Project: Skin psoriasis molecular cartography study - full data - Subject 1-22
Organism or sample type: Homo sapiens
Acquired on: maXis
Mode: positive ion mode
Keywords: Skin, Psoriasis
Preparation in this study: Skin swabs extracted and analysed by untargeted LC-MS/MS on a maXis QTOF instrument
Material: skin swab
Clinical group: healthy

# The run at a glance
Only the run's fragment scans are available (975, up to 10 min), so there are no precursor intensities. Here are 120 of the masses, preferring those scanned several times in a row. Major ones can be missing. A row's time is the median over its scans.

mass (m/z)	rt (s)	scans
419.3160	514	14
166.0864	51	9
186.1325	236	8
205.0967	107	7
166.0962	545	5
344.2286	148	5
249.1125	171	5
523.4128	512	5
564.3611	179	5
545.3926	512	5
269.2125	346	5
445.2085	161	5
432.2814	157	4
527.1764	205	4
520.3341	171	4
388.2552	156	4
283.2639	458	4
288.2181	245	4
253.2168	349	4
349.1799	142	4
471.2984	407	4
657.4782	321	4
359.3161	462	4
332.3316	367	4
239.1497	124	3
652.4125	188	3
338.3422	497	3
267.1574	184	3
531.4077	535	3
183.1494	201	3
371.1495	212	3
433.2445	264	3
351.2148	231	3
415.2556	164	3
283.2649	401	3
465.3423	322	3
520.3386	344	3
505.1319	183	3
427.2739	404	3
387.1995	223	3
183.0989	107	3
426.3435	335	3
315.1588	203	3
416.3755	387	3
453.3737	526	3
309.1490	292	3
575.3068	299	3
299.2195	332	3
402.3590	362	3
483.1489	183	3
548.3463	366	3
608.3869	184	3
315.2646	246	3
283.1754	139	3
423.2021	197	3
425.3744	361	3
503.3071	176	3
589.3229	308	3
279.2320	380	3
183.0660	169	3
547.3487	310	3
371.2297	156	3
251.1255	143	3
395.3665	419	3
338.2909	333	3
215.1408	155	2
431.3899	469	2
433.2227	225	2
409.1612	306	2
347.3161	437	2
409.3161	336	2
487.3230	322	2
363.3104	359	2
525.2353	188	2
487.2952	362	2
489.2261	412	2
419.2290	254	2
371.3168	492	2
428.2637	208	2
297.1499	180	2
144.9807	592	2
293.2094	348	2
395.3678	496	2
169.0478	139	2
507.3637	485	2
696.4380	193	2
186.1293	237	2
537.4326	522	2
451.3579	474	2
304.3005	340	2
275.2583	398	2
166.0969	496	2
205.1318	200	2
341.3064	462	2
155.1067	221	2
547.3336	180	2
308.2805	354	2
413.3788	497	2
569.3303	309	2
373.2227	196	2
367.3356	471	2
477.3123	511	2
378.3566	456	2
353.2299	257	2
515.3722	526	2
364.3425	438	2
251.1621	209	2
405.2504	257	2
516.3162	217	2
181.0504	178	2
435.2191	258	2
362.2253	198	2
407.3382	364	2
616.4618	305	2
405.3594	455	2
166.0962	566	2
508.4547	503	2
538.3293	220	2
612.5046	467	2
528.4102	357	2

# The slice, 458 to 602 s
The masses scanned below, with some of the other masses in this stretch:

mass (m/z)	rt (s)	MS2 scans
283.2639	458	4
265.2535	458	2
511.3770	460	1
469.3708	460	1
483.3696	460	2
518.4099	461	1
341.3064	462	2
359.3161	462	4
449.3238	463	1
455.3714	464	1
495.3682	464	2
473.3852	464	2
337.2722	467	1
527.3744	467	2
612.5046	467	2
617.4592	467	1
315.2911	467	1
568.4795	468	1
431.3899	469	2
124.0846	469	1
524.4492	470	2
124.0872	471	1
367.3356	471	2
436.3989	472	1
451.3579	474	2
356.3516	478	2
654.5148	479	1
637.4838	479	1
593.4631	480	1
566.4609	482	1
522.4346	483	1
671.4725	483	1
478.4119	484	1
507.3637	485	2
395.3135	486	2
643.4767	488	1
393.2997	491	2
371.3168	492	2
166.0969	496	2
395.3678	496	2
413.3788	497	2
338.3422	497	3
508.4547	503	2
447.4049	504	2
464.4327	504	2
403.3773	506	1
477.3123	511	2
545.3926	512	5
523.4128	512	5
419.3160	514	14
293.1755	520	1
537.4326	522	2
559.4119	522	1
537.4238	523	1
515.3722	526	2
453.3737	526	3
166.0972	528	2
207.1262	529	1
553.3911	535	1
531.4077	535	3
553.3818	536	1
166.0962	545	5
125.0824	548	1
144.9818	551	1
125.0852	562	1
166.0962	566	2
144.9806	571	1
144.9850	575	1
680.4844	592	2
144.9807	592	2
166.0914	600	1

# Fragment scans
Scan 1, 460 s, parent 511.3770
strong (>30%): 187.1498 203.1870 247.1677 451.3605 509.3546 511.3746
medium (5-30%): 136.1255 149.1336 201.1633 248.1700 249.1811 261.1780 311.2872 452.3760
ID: Tentative composition C33H51O4+.

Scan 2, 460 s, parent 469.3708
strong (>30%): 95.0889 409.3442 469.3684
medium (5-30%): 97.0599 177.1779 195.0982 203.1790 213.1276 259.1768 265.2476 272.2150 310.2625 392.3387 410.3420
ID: Tentative composition C31H49O3+. This scan alone may not settle the call. Much of the strong signal is not assigned to this ion.

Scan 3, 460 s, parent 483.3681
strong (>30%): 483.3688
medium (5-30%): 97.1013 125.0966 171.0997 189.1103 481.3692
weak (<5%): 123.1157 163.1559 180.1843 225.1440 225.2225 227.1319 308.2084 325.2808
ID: Tentative composition C28H51O6+. Possibly formed in the source.

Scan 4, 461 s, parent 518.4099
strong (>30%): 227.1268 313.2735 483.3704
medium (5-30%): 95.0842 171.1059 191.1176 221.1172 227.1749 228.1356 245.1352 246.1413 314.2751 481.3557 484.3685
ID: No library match. No confident formula. Precursor loses H2O + NH3 to 483.3704.

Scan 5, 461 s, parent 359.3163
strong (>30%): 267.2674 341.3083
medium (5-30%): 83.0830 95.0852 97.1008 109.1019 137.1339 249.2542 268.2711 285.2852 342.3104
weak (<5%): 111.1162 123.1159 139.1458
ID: The ion is C21H43O4+. This scan alone may not settle the call.

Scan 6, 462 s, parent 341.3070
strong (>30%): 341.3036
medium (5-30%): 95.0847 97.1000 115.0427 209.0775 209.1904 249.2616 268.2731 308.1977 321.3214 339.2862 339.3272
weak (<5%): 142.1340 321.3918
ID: Tentative composition C21H41O3+. This scan alone may not settle the call.

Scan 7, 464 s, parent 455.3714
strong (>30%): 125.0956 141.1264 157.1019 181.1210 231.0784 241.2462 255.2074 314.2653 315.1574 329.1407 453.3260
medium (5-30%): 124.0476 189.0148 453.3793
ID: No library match. No confident formula. By mass alone: 157.1019 C12H13+.

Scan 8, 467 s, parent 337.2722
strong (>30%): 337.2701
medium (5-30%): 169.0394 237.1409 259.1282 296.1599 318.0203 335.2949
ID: Tentative composition C19H38NaO3+. Another ion of the same compound would help confirm this.

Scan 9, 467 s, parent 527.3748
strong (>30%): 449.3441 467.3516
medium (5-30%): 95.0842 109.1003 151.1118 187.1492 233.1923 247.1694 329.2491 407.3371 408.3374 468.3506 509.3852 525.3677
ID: The ion is C33H51O5+.
Structure candidates for C33H50O5 [M+H]+, most likely first: COC(=O)C12CCC3(C)C(=CCC4C5(C)CCC(=O)C(C)(C)C5CCC43C)C1CC(C)(C)C(OC(C)=O)C2, p=0.06; COC(=O)C12CCC(C)=C(C=CC34OC3(C)CCC3C(C)(C)C(OC(C)=O)CCC34C)C1CC(C)(C)CC2, p=0.05; not listed, p=0.89
Peak formulas, by exact mass: m/z 95.0842 C7H11+; m/z 109.1003 C8H13+; m/z 151.1118 C10H15O+; m/z 187.1492 C14H19+; m/z 247.1694 C16H23O2+; m/z 329.2491 C22H33O2+; m/z 408.3374 C29H44O+•; m/z 449.3441 C31H45O2+ loss of C2H6O3; m/z 467.3516 C31H47O3+ loss of C2H4O2

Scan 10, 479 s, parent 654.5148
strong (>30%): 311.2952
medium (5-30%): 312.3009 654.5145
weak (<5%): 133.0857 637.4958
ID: Likely CCCCCCCCCCCCCCCCCC(=O)OCCOCCOCCOCCOCCOCCOCCOCCO or a close isomer (C34H68O10, [M+NH4]+).
Peak formulas, by exact mass: m/z 311.2952 C20H39O2+; m/z 654.5145 precursor

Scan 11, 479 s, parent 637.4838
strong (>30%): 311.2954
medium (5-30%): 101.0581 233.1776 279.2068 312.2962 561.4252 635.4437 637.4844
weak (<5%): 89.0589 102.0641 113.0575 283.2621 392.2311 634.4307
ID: Comes out with scan 10, and the two masses fit one molecule, C34H68O10, as [M+NH4]+ there and [M+H]+ here. That would make the ion C34H69O10+.
Peak formulas, by exact mass: m/z 283.2621 C18H35O2+; m/z 311.2954 C20H39O2+; m/z 637.4844 precursor

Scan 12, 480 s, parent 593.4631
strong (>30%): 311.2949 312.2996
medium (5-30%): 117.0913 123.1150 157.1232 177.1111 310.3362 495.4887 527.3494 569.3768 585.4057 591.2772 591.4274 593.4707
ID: Tentative composition C32H65O9+. Another ion of the same compound would help confirm this.
Peak formulas, by exact mass: m/z 117.0913 C6H13O2+; m/z 157.1232 C9H17O2+; m/z 311.2949 C20H39O2+

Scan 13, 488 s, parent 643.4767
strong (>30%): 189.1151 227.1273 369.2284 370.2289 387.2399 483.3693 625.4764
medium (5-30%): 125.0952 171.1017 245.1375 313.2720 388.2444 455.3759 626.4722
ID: Likely formula C36H66O9 ([M+H]+, ion C36H67O9+).
Peak formulas, by exact mass: m/z 125.0952 C8H13O+; m/z 171.1017 C9H15O3+; m/z 227.1273 C12H19O4+; m/z 245.1375 C12H21O5+; m/z 313.2720 C19H37O3+; m/z 369.2284 C20H33O6+; m/z 387.2399 C20H35O7+; m/z 455.3759 C27H51O5+; m/z 483.3693 C28H51O6+; m/z 626.4722 C36H66O8+•

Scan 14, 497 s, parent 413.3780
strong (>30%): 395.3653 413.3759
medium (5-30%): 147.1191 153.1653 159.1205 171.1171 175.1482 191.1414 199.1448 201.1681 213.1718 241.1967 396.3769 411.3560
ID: The ion is C29H49O+.
Structure candidates, most likely first: 4,4-dimethyl-8,14-cholestadien-3beta-ol, CC(C)CCCC(C)C1CC=C2C3=C(CCC21C)C1(C)CCC(O)C(C)(C)C1CC3 as [M+H]+, p=0.07; CC(C)CCCC(C)C1CCC2C3=C(CCC21C)C1(C)CCC(O)C(C)(CO)C1CC3 as [M+H-H2O]+, p=0.04; CC(C)CCCC(C)C1CCC2C3=CC=C4CCC(O)CCC4(C)C(CCC21C)C3 as [M+H]+, p=0.04; not listed, p=0.85
Peak formulas, by exact mass: m/z 171.1171 C13H15+; m/z 175.1482 C13H19+; m/z 191.1414 C13H19O+; m/z 241.1967 C18H25+; m/z 395.3653 C29H47+ loss of H2O; m/z 396.3769 C29H48+•; m/z 413.3759 precursor

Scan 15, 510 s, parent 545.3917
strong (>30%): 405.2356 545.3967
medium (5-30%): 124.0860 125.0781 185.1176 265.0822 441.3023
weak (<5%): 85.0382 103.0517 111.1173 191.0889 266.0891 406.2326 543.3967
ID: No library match. No confident formula. By mass alone: 111.1173 C8H15+.

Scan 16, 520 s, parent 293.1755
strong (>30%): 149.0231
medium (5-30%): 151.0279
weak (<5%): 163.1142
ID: Tentative composition C17H25O4+. Possibly formed in the source.
Peak formulas, by exact mass: m/z 149.0231 C8H5O3+

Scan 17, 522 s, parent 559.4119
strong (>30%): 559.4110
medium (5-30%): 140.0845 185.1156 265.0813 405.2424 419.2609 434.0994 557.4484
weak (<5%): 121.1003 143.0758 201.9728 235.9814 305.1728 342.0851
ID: Tentative composition C33H60KO4+. Another ion of the same compound would help confirm this.

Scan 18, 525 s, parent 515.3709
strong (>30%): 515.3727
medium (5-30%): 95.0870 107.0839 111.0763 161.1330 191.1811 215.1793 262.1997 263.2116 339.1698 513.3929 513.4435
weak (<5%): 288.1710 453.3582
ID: Tentative composition C32H51O5+. This scan alone may not settle the call.

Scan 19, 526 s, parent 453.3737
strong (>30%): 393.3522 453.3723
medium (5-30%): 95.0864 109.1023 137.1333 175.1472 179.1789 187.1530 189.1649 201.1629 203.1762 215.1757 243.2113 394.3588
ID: The ion is C31H49O2+.
Structure candidates for C31H48O2 [M+H]+, most likely first: COC(=O)C12CCC(C)(C)CC1C1=CCC3C4(C)CCC(=C(C)C)C4CCC3(C)C1(C)CC2, p=0.14; COC(=O)C12CCC(C)(C)CC1C1=CCC3C4(C)CC=CC(C)(C)C4CCC3(C)C1(C)CC2, p=0.13; COC(=O)C12CCC(C)(C)CC1C1=CCC3C4(C)CCC(C)C(C)=C4CCC3(C)C1(C)CC2, p=0.04; not listed, p=0.69
Peak formulas, by exact mass: m/z 95.0864 C7H11+; m/z 109.1023 C8H13+; m/z 137.1333 C10H17+; m/z 175.1472 C13H19+; m/z 179.1789 C13H23+; m/z 189.1649 C14H21+; m/z 201.1629 C15H21+; m/z 243.2113 C18H27+; m/z 393.3522 C29H45+ loss of C2H4O2; m/z 394.3588 C29H46+•; m/z 453.3723 precursor

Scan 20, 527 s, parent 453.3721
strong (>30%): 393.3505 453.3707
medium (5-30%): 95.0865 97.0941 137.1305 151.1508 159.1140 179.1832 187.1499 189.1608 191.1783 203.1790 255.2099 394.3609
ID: The ion is C31H49O2+.

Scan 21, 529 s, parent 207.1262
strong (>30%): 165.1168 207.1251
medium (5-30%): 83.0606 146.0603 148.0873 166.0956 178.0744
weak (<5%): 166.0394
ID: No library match. No confident formula. Precursor loses C2H2O to 165.1168. By mass alone: 83.0606 C4H7N2+.

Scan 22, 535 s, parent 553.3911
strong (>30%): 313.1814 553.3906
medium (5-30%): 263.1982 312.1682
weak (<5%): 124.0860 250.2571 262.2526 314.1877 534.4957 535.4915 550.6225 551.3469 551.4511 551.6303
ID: Likely CCCCCCCCCCCCOC(=O)CCSCCC(=O)OCCCCCCC(O)CCCCC or a close isomer (C30H58O5S, [M+Na]+). Another ion of the same compound would help confirm this.

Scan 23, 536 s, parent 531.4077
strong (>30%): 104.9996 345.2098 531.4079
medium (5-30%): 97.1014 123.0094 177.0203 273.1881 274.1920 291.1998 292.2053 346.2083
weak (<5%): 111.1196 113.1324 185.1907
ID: Appears at about the same time as scan 22, and the two masses fit one molecule, C30H58O5S, as [M+Na]+ there and [M+H]+ here. Level 3: C30H58O5S | [M+H]+ | CCCCCCCCCCCCOC(=O)CCSCCC(=O)OCCCCCCC(O)CCCCC or isomer Chain, branch and double-bond positions are not determined.
Peak formulas, by exact mass: m/z 97.1014 C7H13+; m/z 104.9996 C3H5O2S+; m/z 113.1324 C8H17+; m/z 177.0203 C6H9O4S+; m/z 185.1907 C12H25O+; m/z 273.1881 C15H29O2S+; m/z 291.1998 C15H31O3S+; m/z 345.2098 C18H33O4S+; m/z 531.4079 precursor

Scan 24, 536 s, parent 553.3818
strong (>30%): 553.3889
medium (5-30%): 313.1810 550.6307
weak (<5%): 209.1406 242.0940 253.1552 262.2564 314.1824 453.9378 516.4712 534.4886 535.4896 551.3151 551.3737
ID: [M+Na]+ of C33H54O5; a weak lead is vitamin e succinate, Cc1c(C)c2c(c(C)c1OC(=O)CCC(=O)O)CCC(C)(CCCC(C)CCCC(C)CCCC(C)C)O2 or something close to it. This scan alone may not settle the call.
Peak formulas, by exact mass: m/z 253.1552 C16H22NaO+; m/z 313.1810 C20H25O3+; m/z 553.3889 precursor

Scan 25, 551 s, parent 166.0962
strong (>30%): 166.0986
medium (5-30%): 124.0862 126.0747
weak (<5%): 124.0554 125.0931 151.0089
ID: Tentative composition C8H12N3O+. This scan alone may not settle the call.

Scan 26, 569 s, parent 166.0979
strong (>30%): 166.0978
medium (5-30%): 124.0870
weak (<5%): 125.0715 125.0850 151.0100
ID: Likely formula C8H11N3O ([M+H]+, ion C8H12N3O+).
Structure candidates for C8H11N3O [M+H]+, most likely first: N-(4,6-dimethylpyrimidin-2-yl)acetamide, CC(=O)Nc1nc(C)cc(C)n1, p=0.05; N-(2,5-dimethylpyrimidin-4-yl)acetamide, CC(=O)Nc1nc(C)ncc1C (in silico), p=0.05; not listed, p=0.90
Peak formulas, by exact mass: m/z 124.0870 C6H10N3+ loss of C2H2O; m/z 125.0715 C6H9N2O+ loss of C2H3N; m/z 166.0978 precursor

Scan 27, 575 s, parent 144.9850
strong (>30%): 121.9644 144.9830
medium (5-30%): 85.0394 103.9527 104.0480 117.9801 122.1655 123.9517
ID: Reads as inorganic or metal-containing ion. This scan alone may not settle the call.

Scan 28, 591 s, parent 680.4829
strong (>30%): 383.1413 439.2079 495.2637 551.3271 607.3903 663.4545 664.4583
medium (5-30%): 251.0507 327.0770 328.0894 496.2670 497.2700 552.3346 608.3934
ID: Likely Tris(2,4-di-tert-butylphenyl)phosphate, CC(C)(C)c1ccc(OP(=O)(Oc2ccc(C(C)(C)C)cc2C(C)(C)C)Oc2ccc(C(C)(C)C)cc2C(C)(C)C)c(C(C)(C)C)c1 (C42H63O4P, [M+NH4]+). This scan alone may not settle the call.
Structure candidates for C42H63O4P [M+NH4]+, most likely first: Tris(2,4-di-tert-butylphenyl)phosphate, CC(C)(C)c1ccc(OP(=O)(Oc2ccc(C(C)(C)C)cc2C(C)(C)C)Oc2ccc(C(C)(C)C)cc2C(C)(C)C)c(C(C)(C)C)c1, p=0.75; not listed, p=0.25
Peak formulas, by exact mass: m/z 327.0770 C18H16O4P+; m/z 383.1413 C22H24O4P+; m/z 495.2637 C30H40O4P+; m/z 551.3271 C34H48O4P+; m/z 552.3346 C34H49O4P+•; m/z 607.3903 C38H56O4P+ loss of C4H11N; m/z 663.4545 C42H64O4P+ loss of NH3

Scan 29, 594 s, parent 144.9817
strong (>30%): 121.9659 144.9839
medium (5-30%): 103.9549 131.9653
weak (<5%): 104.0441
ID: Reads as inorganic or metal-containing ion.

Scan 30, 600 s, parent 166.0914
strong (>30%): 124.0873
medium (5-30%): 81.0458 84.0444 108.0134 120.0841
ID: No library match. No confident formula.

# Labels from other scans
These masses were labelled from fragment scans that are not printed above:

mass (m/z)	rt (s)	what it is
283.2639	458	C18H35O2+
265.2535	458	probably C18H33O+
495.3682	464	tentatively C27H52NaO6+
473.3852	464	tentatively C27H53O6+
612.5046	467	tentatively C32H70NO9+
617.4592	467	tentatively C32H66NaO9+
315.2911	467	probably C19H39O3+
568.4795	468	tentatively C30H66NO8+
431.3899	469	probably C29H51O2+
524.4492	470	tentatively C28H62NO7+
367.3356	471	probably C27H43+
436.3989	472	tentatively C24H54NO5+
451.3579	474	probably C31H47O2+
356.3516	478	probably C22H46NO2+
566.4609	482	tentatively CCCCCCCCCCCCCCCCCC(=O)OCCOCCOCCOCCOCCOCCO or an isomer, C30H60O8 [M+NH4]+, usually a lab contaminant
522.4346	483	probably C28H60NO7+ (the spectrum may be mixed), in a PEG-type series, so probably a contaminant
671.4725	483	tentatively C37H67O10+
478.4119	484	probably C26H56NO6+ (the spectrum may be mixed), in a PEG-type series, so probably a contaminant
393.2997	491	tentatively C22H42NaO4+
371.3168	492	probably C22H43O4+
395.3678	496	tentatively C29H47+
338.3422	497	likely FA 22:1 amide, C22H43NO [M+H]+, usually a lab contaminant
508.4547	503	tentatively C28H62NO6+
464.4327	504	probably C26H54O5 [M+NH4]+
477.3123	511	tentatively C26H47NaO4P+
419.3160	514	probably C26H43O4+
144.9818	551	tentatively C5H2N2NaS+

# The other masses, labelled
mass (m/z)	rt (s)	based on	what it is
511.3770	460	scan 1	tentatively C33H51O4+
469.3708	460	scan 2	tentatively C31H49O3+ (the spectrum may be mixed)
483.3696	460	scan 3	tentatively C28H51O6+
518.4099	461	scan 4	unknown
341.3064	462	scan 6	tentatively C21H41O3+
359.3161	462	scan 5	probably C21H43O4+
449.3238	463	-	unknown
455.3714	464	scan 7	unknown
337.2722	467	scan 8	tentatively C19H38NaO3+
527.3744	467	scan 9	C33H51O5+
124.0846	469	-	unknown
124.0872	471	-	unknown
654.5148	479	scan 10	likely CCCCCCCCCCCCCCCCCC(=O)OCCOCCOCCOCCOCCOCCOCCOCCO or an isomer, C34H68O10 [M+NH4]+, usually a lab contaminant
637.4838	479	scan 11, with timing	probably [M+H]+ of the molecule that gives 654.5148 (C34H68O10), usually a lab contaminant
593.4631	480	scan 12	tentatively C32H65O9+
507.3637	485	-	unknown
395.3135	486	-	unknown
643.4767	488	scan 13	probably C36H66O9 [M+H]+
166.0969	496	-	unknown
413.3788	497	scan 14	C29H49O+
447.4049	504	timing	probably [M+H]+ of the molecule that gives 464.4327 (C26H54O5)
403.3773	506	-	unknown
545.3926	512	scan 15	unknown
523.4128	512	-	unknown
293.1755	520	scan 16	tentatively C17H25O4+
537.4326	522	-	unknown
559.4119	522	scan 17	tentatively C33H60KO4+
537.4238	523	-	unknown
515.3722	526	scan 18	tentatively C32H51O5+
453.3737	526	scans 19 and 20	C31H49O2+
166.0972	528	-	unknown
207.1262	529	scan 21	unknown
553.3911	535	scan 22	likely CCCCCCCCCCCCOC(=O)CCSCCC(=O)OCCCCCCC(O)CCCCC or an isomer, C30H58O5S [M+Na]+, usually a lab contaminant
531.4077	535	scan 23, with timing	probably [M+H]+ of the molecule that gives 553.3911 (likely CCCCCCCCCCCCOC(=O)CCSCCC(=O)OCCCCCCC(O)CCCCC or an isomer), usually a lab contaminant
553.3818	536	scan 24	tentatively vitamin e succinate or an isomer, C33H54O5 [M+Na]+
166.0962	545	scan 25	tentatively C8H12N3O+
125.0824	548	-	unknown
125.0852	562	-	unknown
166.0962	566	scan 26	probably C8H11N3O [M+H]+
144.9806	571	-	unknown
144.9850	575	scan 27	probably an inorganic or metal-containing ion
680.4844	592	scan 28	likely Tris(2,4-di-tert-butylphenyl)phosphate, C42H63O4P [M+NH4]+, usually a lab contaminant
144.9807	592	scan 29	probably an inorganic or metal-containing ion
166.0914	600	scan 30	unknown

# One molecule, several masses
- At 479 s, 2 masses probably come from one molecule, likely CCCCCCCCCCCCCCCCCC(=O)OCCOCCOCCOCCOCCOCCOCCOCCO or an isomer (C34H68O10), usually a lab contaminant: 654.5148 [M+NH4]+ and 637.4838 [M+H]+.
- At 504 s, 2 masses probably come from one molecule, C26H54O5: 464.4327 [M+NH4]+ and 447.4049 [M+H]+.
- At 535 s, 2 masses probably come from one molecule, likely CCCCCCCCCCCCOC(=O)CCSCCC(=O)OCCCCCCC(O)CCCCC or an isomer (C30H58O5S), usually a lab contaminant: 553.3911 [M+Na]+ and 531.4077 [M+H]+.